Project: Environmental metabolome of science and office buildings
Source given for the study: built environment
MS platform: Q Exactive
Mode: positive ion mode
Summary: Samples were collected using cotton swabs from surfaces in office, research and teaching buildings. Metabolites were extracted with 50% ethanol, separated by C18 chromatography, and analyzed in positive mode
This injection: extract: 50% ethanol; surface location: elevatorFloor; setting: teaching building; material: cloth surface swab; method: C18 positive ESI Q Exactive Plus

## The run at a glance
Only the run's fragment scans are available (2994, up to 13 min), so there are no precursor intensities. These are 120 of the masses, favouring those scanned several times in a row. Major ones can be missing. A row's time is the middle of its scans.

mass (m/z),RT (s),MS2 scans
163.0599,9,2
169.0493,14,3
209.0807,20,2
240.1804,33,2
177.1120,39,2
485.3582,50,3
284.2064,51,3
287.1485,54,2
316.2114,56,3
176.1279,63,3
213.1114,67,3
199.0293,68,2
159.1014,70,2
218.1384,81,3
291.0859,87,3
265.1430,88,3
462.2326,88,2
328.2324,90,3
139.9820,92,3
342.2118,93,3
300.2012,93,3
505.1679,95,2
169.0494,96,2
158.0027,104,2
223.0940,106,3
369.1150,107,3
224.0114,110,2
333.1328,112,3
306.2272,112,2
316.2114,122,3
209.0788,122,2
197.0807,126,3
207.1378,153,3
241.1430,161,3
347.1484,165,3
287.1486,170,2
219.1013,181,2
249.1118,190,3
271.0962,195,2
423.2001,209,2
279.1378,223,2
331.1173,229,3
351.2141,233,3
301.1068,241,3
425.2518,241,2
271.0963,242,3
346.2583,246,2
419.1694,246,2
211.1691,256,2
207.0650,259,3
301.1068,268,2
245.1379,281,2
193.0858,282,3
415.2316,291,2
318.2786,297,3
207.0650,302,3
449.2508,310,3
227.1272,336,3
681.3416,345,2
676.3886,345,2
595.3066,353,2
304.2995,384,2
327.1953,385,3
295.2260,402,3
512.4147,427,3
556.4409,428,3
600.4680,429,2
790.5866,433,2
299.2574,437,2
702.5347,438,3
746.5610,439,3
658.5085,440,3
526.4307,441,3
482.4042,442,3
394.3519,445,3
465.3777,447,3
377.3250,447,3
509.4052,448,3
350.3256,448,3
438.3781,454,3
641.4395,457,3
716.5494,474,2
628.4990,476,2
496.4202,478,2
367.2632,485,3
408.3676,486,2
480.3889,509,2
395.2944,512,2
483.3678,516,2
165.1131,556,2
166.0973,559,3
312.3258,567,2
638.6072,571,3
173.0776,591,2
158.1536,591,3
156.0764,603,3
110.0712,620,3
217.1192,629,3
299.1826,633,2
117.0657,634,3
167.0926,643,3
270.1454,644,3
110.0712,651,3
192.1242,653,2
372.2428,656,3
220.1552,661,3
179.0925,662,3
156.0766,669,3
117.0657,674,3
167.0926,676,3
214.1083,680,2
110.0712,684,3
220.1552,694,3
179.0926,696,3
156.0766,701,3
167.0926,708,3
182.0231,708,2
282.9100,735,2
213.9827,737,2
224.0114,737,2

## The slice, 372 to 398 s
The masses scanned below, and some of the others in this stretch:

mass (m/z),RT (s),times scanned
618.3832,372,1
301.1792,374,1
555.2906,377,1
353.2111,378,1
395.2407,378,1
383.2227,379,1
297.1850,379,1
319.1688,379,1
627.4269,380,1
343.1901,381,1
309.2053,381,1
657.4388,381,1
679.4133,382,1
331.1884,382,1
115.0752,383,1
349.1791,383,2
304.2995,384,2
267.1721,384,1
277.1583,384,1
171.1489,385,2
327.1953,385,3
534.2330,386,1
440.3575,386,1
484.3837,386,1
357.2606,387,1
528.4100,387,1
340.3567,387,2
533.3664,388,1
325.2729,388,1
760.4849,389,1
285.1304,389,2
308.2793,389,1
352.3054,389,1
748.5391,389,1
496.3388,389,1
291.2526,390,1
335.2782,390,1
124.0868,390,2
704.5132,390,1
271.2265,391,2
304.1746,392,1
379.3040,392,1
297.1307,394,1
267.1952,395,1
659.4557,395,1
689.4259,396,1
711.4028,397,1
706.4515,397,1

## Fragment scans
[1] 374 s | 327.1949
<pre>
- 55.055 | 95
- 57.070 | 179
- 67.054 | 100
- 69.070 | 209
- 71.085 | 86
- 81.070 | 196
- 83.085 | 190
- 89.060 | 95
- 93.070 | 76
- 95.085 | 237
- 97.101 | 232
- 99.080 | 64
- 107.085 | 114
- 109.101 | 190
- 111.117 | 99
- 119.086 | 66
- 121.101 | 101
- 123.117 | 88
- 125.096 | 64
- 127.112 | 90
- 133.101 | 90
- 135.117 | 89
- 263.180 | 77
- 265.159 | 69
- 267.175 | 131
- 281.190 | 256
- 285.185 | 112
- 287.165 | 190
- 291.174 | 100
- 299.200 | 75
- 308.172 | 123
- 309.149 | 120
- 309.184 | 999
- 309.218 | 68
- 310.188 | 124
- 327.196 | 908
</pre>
Composition C21H27O3+; not identified further.
Peak formulas, by exact mass:
- 327.196 precursor
- 309.184 C21H25O2+ loss of H2O
- 299.200 C20H27O2+ loss of CO
- 291.174 C21H23O+ loss of 2 H2O
- 287.165 C18H23O3+ loss of C3H4
- 285.185 C19H25O2+ loss of C2H2O
- 281.190 C20H25O+ loss of CH2O2
- 267.175 C19H23O+ loss of C2H4O2
- 265.159 C19H21O+ loss of C2H6O2
- 263.180 C20H23+ loss of CH2O2 + H2O
- 135.117 C10H15+ loss of C11H12O3
- 133.101 C10H13+ loss of C11H14O3
- 127.112 C8H15O+
- 125.096 C8H13O+
- 123.117 C9H15+
- 121.101 C9H13+
- 119.086 C9H11+
- 111.117 C8H15+
- 109.101 C8H13+
- 107.085 C8H11+
- 99.080 C6H11O+
- 97.101 C7H13+
- 95.085 C7H11+
- 93.070 C7H9+
- 83.085 C6H11+
- 81.070 C6H9+
- 71.085 C5H11+
- 69.070 C5H9+
- 67.054 C5H7+
- 57.070 C4H9+
- 55.055 C4H7+

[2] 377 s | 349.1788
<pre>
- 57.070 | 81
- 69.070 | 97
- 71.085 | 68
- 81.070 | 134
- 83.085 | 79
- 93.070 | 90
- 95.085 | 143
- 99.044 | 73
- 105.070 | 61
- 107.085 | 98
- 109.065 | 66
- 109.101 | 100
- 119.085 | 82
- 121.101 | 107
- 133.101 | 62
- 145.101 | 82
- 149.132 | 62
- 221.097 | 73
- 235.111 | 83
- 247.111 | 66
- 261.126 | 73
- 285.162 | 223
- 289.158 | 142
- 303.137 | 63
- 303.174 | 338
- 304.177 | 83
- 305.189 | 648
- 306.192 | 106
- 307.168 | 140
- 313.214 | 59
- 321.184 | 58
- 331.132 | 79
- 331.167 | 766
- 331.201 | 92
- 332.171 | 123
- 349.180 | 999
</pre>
Composition C23H25O3+; not identified further.
Peak formulas, by exact mass:
- 349.180 precursor
- 321.184 C22H25O2+ loss of CO
- 307.168 C21H23O2+ loss of C2H2O
- 305.189 C22H25O+ loss of CO2
- 303.174 C22H23O+ loss of CH2O2
- 303.137 C21H19O2+ loss of C2H6O
- 289.158 C21H21O+ loss of C2H4O2
- 261.126 C19H17O+ loss of C4H8O2
- 247.111 C18H15O+ loss of C5H10O2
- 235.111 C17H15O+ loss of C6H10O2
- 221.097 C16H13O+ loss of C7H12O2
- 149.132 C11H17+
- 145.101 C11H13+
- 133.101 C10H13+
- 121.101 C9H13+
- 119.085 C9H11+
- 109.101 C8H13+
- 109.065 C7H9O+
- 107.085 C8H11+
- 105.070 C8H9+
- 99.044 C5H7O2+
- 95.085 C7H11+
- 93.070 C7H9+
- 83.085 C6H11+
- 81.070 C6H9+
- 71.085 C5H11+
- 69.070 C5H9+
- 57.070 C4H9+

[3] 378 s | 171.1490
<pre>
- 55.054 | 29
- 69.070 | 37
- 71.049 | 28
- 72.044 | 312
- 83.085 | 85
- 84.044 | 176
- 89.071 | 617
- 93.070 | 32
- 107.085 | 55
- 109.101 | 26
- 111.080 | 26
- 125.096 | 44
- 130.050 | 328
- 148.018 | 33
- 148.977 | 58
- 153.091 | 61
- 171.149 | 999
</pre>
Ion C9H19N2O+, likely [M+H]+ of C9H18N2O; structure open.
Ranked candidates for C9H18N2O [M+H]+:
- 3-Cyclohexyl-1,1-dimethylurea, CN(C)C(=O)NC1CCCCC1 (0.14)
- none of these (0.86)
Peak formulas, by exact mass:
- 171.149 precursor
- 125.096 C8H13O+ loss of CH6N2
- 111.080 C7H11O+ loss of C2H8N2
- 109.101 C8H13+ loss of CH6N2O
- 107.085 C8H11+
- 93.070 C7H9+
- 89.071 C3H9N2O+ loss of C6H10
- 84.044 C4H6NO+ loss of C5H13N
- 83.085 C6H11+ loss of C3H8N2O
- 72.044 C3H6NO+ loss of C6H13N
- 71.049 C4H7O+ loss of C5H12N2
- 69.070 C5H9+ loss of C4H10N2O
- 55.054 C4H7+ loss of C5H12N2O

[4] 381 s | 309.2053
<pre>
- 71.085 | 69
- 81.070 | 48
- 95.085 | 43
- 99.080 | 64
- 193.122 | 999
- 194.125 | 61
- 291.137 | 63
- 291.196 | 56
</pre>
Ion C18H29O4+, likely [M+H]+ of C18H28O4; structure open.
Peak formulas, by exact mass:
- 291.196 C18H27O3+ loss of H2O
- 193.122 C12H17O2+ loss of C6H12O2
- 99.080 C6H11O+
- 95.085 C7H11+
- 81.070 C6H9+
- 71.085 C5H11+

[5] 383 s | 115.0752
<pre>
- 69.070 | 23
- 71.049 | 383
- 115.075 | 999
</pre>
Composition C6H11O2+; not identified further.
Peak formulas, by exact mass:
- 115.075 precursor
- 71.049 C4H7O+ loss of C2H4O
- 69.070 C5H9+ loss of CH2O2

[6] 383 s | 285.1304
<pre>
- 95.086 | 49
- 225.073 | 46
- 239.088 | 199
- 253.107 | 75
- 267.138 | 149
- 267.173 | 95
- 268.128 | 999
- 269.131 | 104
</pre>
Formula candidates: C18H21OS+ 0.21. Mass differences fit C2H6O to 239.088.

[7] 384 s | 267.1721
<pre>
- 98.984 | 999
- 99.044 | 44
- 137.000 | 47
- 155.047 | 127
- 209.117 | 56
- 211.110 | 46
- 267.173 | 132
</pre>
[M+H]+ of C12H27O4P; best candidate, uncertain: Tributyl phosphate, CCCCOP(=O)(OCCCC)OCCCC. Class: Organic phosphoric acids and derivatives.
Ranked candidates for C12H27O4P [M+H]+:
- Tributyl phosphate, CCCCOP(=O)(OCCCC)OCCCC (0.69)
- Triisobutyl phosphate, CC(C)COP(=O)(OCC(C)C)OCC(C)C (0.06)
- none of these (0.25)
Peak formulas, by exact mass:
- 267.173 precursor
- 211.110 C8H20O4P+ loss of C4H8
- 155.047 C4H12O4P+ loss of C8H16
- 98.984 H4O4P+ loss of C12H24

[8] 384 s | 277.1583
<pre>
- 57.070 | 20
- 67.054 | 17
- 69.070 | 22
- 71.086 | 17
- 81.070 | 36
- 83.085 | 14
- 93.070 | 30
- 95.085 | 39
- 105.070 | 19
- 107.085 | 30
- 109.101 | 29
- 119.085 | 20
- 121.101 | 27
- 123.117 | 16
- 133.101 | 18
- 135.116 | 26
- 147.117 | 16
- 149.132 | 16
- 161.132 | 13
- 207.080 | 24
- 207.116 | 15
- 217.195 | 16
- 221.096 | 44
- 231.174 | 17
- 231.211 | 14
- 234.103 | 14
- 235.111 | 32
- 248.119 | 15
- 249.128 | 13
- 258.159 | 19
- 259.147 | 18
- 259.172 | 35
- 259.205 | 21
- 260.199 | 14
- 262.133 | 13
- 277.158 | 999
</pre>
Ion formula probably C20H21O+.
Peak formulas, by exact mass:
- 277.158 precursor
- 259.147 C20H19+ loss of H2O
- 249.128 C18H17O+ loss of C2H4
- 248.119 C18H16O+•
- 235.111 C17H15O+ loss of C3H6
- 234.103 C17H14O+•
- 221.096 C16H13O+ loss of C4H8
- 207.116 C16H15+ loss of C4H6O
- 207.080 C15H11O+ loss of C5H10
- 161.132 C12H17+ loss of C8H4O
- 147.117 C11H15+ loss of C9H6O
- 135.116 C10H15+ loss of C10H6O
- 133.101 C10H13+ loss of C10H8O
- 123.117 C9H15+ loss of C11H6O
- 121.101 C9H13+ loss of C11H8O
- 119.085 C9H11+ loss of C11H10O
- 109.101 C8H13+ loss of C12H8O
- 107.085 C8H11+ loss of C12H10O
- 105.070 C8H9+ loss of C12H12O
- 95.085 C7H11+ loss of C13H10O
- 93.070 C7H9+ loss of C13H12O
- 83.085 C6H11+ loss of C14H10O
- 81.070 C6H9+ loss of C14H12O
- 71.086 C5H11+
- 69.070 C5H9+
- 67.054 C5H7+
- 57.070 C4H9+

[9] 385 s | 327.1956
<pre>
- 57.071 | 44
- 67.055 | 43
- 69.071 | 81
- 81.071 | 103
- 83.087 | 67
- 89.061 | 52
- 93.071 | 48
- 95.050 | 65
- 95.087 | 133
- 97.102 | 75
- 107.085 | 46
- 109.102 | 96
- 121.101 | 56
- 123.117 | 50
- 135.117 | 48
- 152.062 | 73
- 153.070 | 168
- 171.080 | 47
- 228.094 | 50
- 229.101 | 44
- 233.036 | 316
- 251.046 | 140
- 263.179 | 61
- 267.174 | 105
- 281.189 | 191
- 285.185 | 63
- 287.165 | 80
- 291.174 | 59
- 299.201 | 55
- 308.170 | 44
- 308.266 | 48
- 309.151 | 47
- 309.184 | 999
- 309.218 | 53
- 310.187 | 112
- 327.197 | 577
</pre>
Composition C21H27O3+; not identified further.
Peak formulas, by exact mass:
- 327.197 precursor
- 309.184 C21H25O2+ loss of H2O
- 299.201 C20H27O2+ loss of CO
- 291.174 C21H23O+ loss of 2 H2O
- 285.185 C19H25O2+ loss of C2H2O
- 281.189 C20H25O+ loss of CH2O2
- 267.174 C19H23O+ loss of C2H4O2
- 263.179 C20H23+ loss of CH2O2 + H2O
- 229.101 C18H13+
- 171.080 C12H11O+ loss of C9H16O2
- 153.070 C12H9+ loss of C9H18O3
- 135.117 C10H15+ loss of C11H12O3
- 123.117 C9H15+
- 121.101 C9H13+
- 107.085 C8H11+

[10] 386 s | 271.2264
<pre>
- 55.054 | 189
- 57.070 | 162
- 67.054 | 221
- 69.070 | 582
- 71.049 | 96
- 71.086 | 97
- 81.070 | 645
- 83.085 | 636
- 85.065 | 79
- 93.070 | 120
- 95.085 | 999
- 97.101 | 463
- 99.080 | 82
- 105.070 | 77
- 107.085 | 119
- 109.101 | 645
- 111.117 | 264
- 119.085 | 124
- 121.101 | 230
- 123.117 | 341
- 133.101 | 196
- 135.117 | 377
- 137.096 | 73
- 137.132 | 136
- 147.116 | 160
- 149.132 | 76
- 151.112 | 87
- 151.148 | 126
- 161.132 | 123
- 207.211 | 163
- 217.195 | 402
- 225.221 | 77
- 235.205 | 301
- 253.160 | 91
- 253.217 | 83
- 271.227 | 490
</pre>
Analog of FA 18:2;O; mass difference -26.0157, -C2H2. Likely C16H30O3, observed as [M+H]+. Suggests C2H2 fewer. The scaffold is a hypothesis.
Peak formulas, by exact mass:
- 271.227 precursor
- 235.205 C16H27O+ loss of 2 H2O
- 217.195 C16H25+ loss of 3 H2O
- 149.132 C11H17+
- 147.116 C11H15+
- 137.132 C10H17+ loss of C6H14O3
- 135.117 C10H15+
- 133.101 C10H13+
- 123.117 C9H15+ loss of C7H16O3
- 121.101 C9H13+
- 119.085 C9H11+
- 111.117 C8H15+ loss of C8H16O3
- 109.101 C8H13+ loss of C8H18O3
- 107.085 C8H11+
- 105.070 C8H9+
- 99.080 C6H11O+ loss of C10H20O2
- 97.101 C7H13+ loss of C9H18O3
- 95.085 C7H11+ loss of C9H20O3
- 93.070 C7H9+
- 85.065 C5H9O+ loss of C11H22O2
- 83.085 C6H11+ loss of C10H20O3
- 81.070 C6H9+ loss of C10H22O3
- 71.086 C5H11+
- 71.049 C4H7O+
- 69.070 C5H9+
- 67.054 C5H7+
- 57.070 C4H9+
- 55.054 C4H7+

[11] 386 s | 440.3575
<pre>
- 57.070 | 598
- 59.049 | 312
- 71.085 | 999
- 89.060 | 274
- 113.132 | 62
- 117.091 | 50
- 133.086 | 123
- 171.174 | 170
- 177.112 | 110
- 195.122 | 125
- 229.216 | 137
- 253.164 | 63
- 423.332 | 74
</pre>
Ion C22H50NO7+, likely [M+NH4]+ of C22H46O7; structure open. Class: Organooxygen compounds.
Ranked candidates for C22H46O7 [M+NH4]+:
- CCCCCCCCOCC(C)OCC(C)OCCOCCOCCOCCO (in silico) (0.19)
- CCCCC(CC)COCC(C)OCC(C)OCCOCCOCCOCCO (in silico) (0.03)
- none of these (0.78)
Peak formulas, by exact mass:
- 423.332 C22H47O7+ loss of NH3
- 253.164 C11H25O6+ loss of C11H25NO
- 229.216 C14H29O2+
- 195.122 C8H19O5+
- 177.112 C8H17O4+
- 171.174 C11H23O+
- 133.086 C6H13O3+
- 117.091 C6H13O2+
- 113.132 C8H17+
- 89.060 C4H9O2+
- 71.085 C5H11+
- 59.049 C3H7O+
- 57.070 C4H9+

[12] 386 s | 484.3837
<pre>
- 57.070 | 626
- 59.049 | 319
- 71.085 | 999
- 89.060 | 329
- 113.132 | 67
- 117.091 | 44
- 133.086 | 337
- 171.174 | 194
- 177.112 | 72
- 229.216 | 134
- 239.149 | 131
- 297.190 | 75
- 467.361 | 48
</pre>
Ion C24H54NO8+, likely [M+NH4]+ of C24H50O8; structure open. Class: Organooxygen compounds.
Ranked candidates for C24H50O8 [M+NH4]+:
- CCCCCCCCOCC(C)OCC(C)OCCOCCOCCOCCOCCO (in silico) (0.13)
- CCCCC(CC)COCC(C)OCC(C)OCCOCCOCCOCCOCCO (in silico) (0.03)
- none of these (0.84)
Peak formulas, by exact mass:
- 297.190 C13H29O7+ loss of C11H25NO
- 239.149 C10H23O6+
- 229.216 C14H29O2+
- 177.112 C8H17O4+
- 171.174 C11H23O+
- 133.086 C6H13O3+
- 117.091 C6H13O2+
- 113.132 C8H17+
- 89.060 C4H9O2+
- 71.085 C5H11+
- 59.049 C3H7O+
- 57.070 C4H9+

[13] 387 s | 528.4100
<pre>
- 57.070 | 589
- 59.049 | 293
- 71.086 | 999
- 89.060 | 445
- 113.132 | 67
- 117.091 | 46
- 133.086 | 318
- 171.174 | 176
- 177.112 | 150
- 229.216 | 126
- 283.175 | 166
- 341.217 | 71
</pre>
Ion C26H58NO9+, likely [M+NH4]+ of C26H54O9; structure open. Class: Organooxygen compounds.
Ranked candidates for C26H54O9 [M+NH4]+:
- CCCCCCCCOCC(C)OCC(C)OCCOCCOCCOCCOCCOCCO (in silico) (0.11)
- CCCCCCCCCCOCCOCCOCCOCCOCCOCCOCCOCCO (0.03)
- CCCCC(CC)COCC(C)OCC(C)OCCOCCOCCOCCOCCOCCO (in silico) (0.03)
- none of these (0.83)
Peak formulas, by exact mass:
- 341.217 C15H33O8+ loss of C11H25NO
- 283.175 C12H27O7+
- 229.216 C14H29O2+
- 177.112 C8H17O4+
- 171.174 C11H23O+
- 133.086 C6H13O3+
- 117.091 C6H13O2+
- 113.132 C8H17+
- 89.060 C4H9O2+
- 71.086 C5H11+
- 59.049 C3H7O+
- 57.070 C4H9+

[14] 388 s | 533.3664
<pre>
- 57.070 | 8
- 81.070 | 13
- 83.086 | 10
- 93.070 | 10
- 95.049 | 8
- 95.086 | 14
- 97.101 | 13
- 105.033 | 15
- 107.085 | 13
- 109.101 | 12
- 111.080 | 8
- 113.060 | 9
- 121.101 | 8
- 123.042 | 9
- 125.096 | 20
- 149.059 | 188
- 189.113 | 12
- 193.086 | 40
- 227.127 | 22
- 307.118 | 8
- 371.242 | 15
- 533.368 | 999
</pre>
Elutes with scan 13, and the two masses fit one molecule, C26H54O9, as [M+NH4]+ there and [M+Na]+ here. Going by this scan only: Formula candidates: C28H53O9+ 0.18. Small ions: 125.096 C8H13O+, 109.101 C8H13+, 107.085 C8H11+, 97.101 C7H13+, 95.086 C7H11+, 93.070 C7H9+, 83.086 C6H11+, 81.070 C6H9+.

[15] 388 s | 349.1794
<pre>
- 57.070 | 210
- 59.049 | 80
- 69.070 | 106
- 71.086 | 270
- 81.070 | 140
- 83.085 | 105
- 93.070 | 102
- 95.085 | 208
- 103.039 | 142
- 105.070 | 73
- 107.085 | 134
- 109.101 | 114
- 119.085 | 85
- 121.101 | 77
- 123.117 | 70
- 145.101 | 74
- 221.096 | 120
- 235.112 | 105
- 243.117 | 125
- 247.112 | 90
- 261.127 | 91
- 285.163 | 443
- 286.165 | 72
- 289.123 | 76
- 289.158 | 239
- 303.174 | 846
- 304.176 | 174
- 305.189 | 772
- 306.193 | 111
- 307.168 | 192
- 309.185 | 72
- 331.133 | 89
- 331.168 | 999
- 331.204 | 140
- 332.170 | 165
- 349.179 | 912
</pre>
Composition C23H25O3+; not identified further.
Peak formulas, by exact mass:
- 349.179 precursor
- 331.168 C23H23O2+ loss of H2O
- 307.168 C21H23O2+ loss of C2H2O
- 305.189 C22H25O+ loss of CO2
- 303.174 C22H23O+ loss of CH2O2
- 289.158 C21H21O+ loss of C2H4O2
- 289.123 C20H17O2+ loss of C3H8O
- 285.163 C22H21+ loss of CH2O2 + H2O
- 261.127 C19H17O+ loss of C4H8O2
- 247.112 C18H15O+ loss of C5H10O2
- 243.117 C19H15+ loss of C4H10O3
- 235.112 C17H15O+ loss of C6H10O2
- 221.096 C16H13O+ loss of C7H12O2
- 145.101 C11H13+
- 123.117 C9H15+
- 121.101 C9H13+
- 119.085 C9H11+
- 109.101 C8H13+
- 107.085 C8H11+
- 105.070 C8H9+
- 103.039 C4H7O3+
- 95.085 C7H11+
- 93.070 C7H9+
- 83.085 C6H11+
- 81.070 C6H9+
- 71.086 C5H11+
- 69.070 C5H9+
- 59.049 C3H7O+
- 57.070 C4H9+

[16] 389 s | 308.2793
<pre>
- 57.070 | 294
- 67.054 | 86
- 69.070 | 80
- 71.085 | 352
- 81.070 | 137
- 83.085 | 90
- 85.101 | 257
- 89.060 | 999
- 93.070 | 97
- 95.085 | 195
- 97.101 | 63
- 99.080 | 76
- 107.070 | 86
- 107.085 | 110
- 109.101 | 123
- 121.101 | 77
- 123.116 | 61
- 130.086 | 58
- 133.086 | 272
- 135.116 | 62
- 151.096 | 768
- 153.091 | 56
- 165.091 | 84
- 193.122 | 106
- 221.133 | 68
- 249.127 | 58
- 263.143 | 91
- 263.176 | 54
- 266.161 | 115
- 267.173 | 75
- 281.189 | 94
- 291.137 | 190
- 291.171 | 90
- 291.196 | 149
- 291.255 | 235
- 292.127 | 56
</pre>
Ion C16H38NO4+, likely [M+NH4]+ of C16H34O4; structure open. Class: Organooxygen compounds.
Ranked candidates for C16H34O4 [M+NH4]+:
- 2-[2-(2-decoxyethoxy)ethoxy]ethanol, CCCCCCCCCCOCCOCCOCCO (0.32)
- 2-[2-[2-(7-methylnonoxy)ethoxy]ethoxy]ethanol, CCC(C)CCCCCCOCCOCCOCCO (0.06)
- 2-[2-[2-(8-methylnonoxy)ethoxy]ethoxy]ethanol, CC(C)CCCCCCCOCCOCCOCCO (0.05)
- 2-[2-[2-(3-methylnonoxy)ethoxy]ethoxy]ethanol, CCCCCCC(C)CCOCCOCCOCCO (0.04)
- 2-[2-[2-(2-methylnonoxy)ethoxy]ethoxy]ethanol, CCCCCCCC(C)COCCOCCOCCO (0.03)
- none of these (0.50)
Peak formulas, by exact mass:
- 151.096 C6H15O4+ loss of C10H23N
- 135.116 C10H15+
- 123.116 C9H15+
- 121.101 C9H13+
- 109.101 C8H13+
- 107.085 C8H11+
- 107.070 C4H11O3+
- 99.080 C6H11O+
- 97.101 C7H13+
- 95.085 C7H11+
- 93.070 C7H9+
- 85.101 C6H13+
- 83.085 C6H11+
- 81.070 C6H9+
- 71.085 C5H11+
- 69.070 C5H9+
- 67.054 C5H7+
- 57.070 C4H9+

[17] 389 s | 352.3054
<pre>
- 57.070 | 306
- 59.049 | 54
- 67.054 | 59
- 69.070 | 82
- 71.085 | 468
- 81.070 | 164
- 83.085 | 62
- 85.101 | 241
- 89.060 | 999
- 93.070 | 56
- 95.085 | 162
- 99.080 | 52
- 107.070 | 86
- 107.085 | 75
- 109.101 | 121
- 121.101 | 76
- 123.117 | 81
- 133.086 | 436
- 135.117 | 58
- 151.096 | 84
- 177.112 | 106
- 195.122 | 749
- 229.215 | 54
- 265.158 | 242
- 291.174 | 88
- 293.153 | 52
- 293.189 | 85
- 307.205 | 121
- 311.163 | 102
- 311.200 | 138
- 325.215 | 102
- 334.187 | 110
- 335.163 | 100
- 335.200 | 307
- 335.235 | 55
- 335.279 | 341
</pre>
[M+NH4]+ of C18H38O5; a weak lead is 2-[2-[2-(2-decoxyethoxy)ethoxy]ethoxy]ethanol, CCCCCCCCCCOCCOCCOCCOCCO or something close to it. Class: Organooxygen compounds.
Peak formulas, by exact mass:
- 335.279 C18H39O5+ loss of NH3
- 195.122 C8H19O5+ loss of C10H23N
- 151.096 C6H15O4+
- 135.117 C10H15+
- 123.117 C9H15+
- 121.101 C9H13+
- 109.101 C8H13+
- 107.085 C8H11+
- 107.070 C4H11O3+
- 99.080 C6H11O+
- 95.085 C7H11+
- 93.070 C7H9+
- 85.101 C6H13+
- 83.085 C6H11+
- 81.070 C6H9+
- 71.085 C5H11+
- 69.070 C5H9+
- 67.054 C5H7+
- 59.049 C3H7O+
- 57.070 C4H9+

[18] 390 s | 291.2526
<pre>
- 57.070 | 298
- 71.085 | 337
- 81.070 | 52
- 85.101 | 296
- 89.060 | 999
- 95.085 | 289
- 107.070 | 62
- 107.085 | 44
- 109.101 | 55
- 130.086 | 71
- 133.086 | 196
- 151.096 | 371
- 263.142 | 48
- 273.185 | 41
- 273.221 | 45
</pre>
Comes out with scan 16, and together they fit one molecule, C16H34O4, as [M+NH4]+ there and [M+H]+ here. [M+H]+ of C16H34O4; a weak lead is 2-[2-(2-decoxyethoxy)ethoxy]ethanol, CCCCCCCCCCOCCOCCOCCO or something close to it. Class: Organooxygen compounds.
Peak formulas, by exact mass:
- 151.096 C6H15O4+ loss of C10H20
- 109.101 C8H13+
- 107.085 C8H11+
- 107.070 C4H11O3+ loss of C12H24O
- 95.085 C7H11+
- 85.101 C6H13+
- 81.070 C6H9+
- 71.085 C5H11+
- 57.070 C4H9+

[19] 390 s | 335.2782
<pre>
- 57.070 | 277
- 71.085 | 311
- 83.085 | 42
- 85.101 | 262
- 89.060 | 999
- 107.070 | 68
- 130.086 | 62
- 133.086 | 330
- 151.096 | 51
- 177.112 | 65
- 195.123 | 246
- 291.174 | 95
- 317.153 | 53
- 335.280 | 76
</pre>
Comes out with scan 17, and the two masses fit one molecule, C18H38O5, as [M+NH4]+ there and [M+H]+ here. So this ion is probably C18H39O5+.
Peak formulas, by exact mass:
- 335.280 precursor
- 195.123 C8H19O5+ loss of C10H20
- 151.096 C6H15O4+ loss of C12H24O
- 107.070 C4H11O3+
- 85.101 C6H13+
- 83.085 C6H11+
- 71.085 C5H11+
- 57.070 C4H9+

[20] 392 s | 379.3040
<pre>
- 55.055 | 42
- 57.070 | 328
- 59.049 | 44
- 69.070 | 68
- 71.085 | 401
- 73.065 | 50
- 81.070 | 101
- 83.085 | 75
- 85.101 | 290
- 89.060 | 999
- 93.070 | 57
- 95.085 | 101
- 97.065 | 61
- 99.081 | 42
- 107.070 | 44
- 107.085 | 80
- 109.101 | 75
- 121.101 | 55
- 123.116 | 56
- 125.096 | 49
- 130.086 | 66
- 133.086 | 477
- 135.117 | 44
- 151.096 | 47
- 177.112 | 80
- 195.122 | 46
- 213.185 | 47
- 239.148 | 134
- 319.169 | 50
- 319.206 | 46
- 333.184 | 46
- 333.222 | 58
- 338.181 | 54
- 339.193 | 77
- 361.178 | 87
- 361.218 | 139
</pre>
[M+H]+ of C20H42O6; a weak lead is 2-[2-[2-[2-(2-decoxyethoxy)ethoxy]ethoxy]ethoxy]ethanol, CCCCCCCCCCOCCOCCOCCOCCOCCO or something close to it. Class: Organooxygen compounds.
Peak formulas, by exact mass:
- 239.148 C10H23O6+ loss of C10H20
- 195.122 C8H19O5+ loss of C12H24O
- 177.112 C8H17O4+
- 151.096 C6H15O4+
- 135.117 C10H15+
- 133.086 C6H13O3+
- 125.096 C8H13O+
- 123.116 C9H15+
- 121.101 C9H13+
- 109.101 C8H13+
- 107.085 C8H11+
- 107.070 C4H11O3+
- 99.081 C6H11O+
- 97.065 C6H9O+
- 95.085 C7H11+
- 93.070 C7H9+
- 89.060 C4H9O2+
- 85.101 C6H13+
- 83.085 C6H11+
- 81.070 C6H9+
- 73.065 C4H9O+
- 71.085 C5H11+
- 69.070 C5H9+
- 59.049 C3H7O+
- 57.070 C4H9+
- 55.055 C4H7+

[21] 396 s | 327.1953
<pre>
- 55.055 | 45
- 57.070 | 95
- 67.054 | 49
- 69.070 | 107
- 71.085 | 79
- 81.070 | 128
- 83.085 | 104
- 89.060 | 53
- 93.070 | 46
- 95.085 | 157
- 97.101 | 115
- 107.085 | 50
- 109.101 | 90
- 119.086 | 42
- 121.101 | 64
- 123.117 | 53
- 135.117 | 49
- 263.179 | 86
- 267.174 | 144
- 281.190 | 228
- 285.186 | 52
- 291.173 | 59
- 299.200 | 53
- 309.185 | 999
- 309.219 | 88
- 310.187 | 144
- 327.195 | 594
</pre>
Composition C21H27O3+; not identified further.
Peak formulas, by exact mass:
- 327.195 precursor
- 309.185 C21H25O2+ loss of H2O
- 299.200 C20H27O2+ loss of CO
- 281.190 C20H25O+ loss of CH2O2
- 267.174 C19H23O+ loss of C2H4O2
- 263.179 C20H23+ loss of CH2O2 + H2O
- 135.117 C10H15+ loss of C11H12O3
- 123.117 C9H15+
- 121.101 C9H13+
- 119.086 C9H11+
- 109.101 C8H13+
- 107.085 C8H11+
- 97.101 C7H13+
- 95.085 C7H11+
- 93.070 C7H9+
- 83.085 C6H11+
- 81.070 C6H9+
- 71.085 C5H11+
- 69.070 C5H9+
- 67.054 C5H7+
- 57.070 C4H9+
- 55.055 C4H7+

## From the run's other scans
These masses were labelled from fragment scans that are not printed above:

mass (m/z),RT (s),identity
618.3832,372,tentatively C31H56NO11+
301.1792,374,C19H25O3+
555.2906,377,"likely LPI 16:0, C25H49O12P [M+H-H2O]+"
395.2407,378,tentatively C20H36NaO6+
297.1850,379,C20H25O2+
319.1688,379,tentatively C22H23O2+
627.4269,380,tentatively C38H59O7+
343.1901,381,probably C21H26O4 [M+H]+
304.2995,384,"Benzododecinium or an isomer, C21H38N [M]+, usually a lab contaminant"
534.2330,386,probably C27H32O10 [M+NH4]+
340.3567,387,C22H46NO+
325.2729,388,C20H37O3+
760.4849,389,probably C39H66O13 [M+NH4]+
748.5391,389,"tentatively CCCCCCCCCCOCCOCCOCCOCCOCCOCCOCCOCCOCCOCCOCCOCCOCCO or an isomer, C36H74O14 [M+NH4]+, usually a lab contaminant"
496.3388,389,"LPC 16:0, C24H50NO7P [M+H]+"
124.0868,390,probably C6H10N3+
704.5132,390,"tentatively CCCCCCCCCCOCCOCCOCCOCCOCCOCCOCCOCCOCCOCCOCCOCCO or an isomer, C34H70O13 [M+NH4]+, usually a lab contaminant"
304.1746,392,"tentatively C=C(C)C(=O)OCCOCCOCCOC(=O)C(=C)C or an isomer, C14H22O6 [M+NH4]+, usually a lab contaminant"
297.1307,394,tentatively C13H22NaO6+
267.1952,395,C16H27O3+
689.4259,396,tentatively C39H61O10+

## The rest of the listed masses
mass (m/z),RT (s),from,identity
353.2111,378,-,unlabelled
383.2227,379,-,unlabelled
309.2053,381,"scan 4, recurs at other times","probably C18H28O4 [M+H]+ (perhaps background, or a peak's tail)"
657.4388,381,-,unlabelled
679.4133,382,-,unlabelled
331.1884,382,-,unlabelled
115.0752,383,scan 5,C6H11O2+
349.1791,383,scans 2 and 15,C23H25O3+
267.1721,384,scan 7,"tentatively Tributyl phosphate, C12H27O4P [M+H]+, usually a lab contaminant"
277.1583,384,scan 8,tentatively C20H21O+
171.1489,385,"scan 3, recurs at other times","probably C9H18N2O [M+H]+ (perhaps background, or a peak's tail)"
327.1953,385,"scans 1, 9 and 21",C21H27O3+
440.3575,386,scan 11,"probably C22H46O7 [M+NH4]+, in a PEG-type series, so probably a contaminant"
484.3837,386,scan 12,"probably C24H50O8 [M+NH4]+, in a PEG-type series, so probably a contaminant"
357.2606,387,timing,"probably [M+Na]+ of the molecule that gives 352.3054 (C18H38O5), usually a lab contaminant"
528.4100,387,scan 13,"probably C26H54O9 [M+NH4]+, in a PEG-type series, so probably a contaminant"
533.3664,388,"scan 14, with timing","probably [M+Na]+ of the molecule that gives 528.4100 (C26H54O9), in a PEG-type series, so probably a contaminant"
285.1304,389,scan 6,unlabelled
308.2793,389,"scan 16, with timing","probably [M+NH4]+ of the molecule that gives 291.2526 (tentatively 2-[2-(2-decoxyethoxy)ethoxy]ethanol or an isomer), usually a lab contaminant"
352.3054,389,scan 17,"tentatively 2-[2-[2-(2-decoxyethoxy)ethoxy]ethoxy]ethanol or an isomer, C18H38O5 [M+NH4]+, usually a lab contaminant"
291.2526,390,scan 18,"tentatively 2-[2-(2-decoxyethoxy)ethoxy]ethanol or an isomer, C16H34O4 [M+H]+, usually a lab contaminant"
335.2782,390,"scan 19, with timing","probably [M+H]+ of the molecule that gives 352.3054 (C18H38O5), usually a lab contaminant"
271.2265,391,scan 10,probably C16H30O3 [M+H]+
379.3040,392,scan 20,"tentatively 2-[2-[2-[2-(2-decoxyethoxy)ethoxy]ethoxy]ethoxy]ethanol or an isomer, C20H42O6 [M+H]+, usually a lab contaminant"
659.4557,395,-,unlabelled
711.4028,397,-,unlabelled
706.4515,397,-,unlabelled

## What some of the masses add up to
- At 387 s, 2 masses probably come from one molecule, C26H54O9, in a PEG-type series, so probably a contaminant: 528.4100 [M+NH4]+ and 533.3664 [M+Na]+.
- At 389 s, 3 masses probably come from one molecule, tentatively 2-[2-[2-(2-decoxyethoxy)ethoxy]ethoxy]ethanol or an isomer (C18H38O5), usually a lab contaminant: 352.3054 [M+NH4]+, 335.2782 [M+H]+ and 357.2606 [M+Na]+.
- At 390 s, 2 masses probably come from one molecule, tentatively 2-[2-(2-decoxyethoxy)ethoxy]ethanol or an isomer (C16H34O4), usually a lab contaminant: 291.2526 [M+H]+ and 308.2793 [M+NH4]+.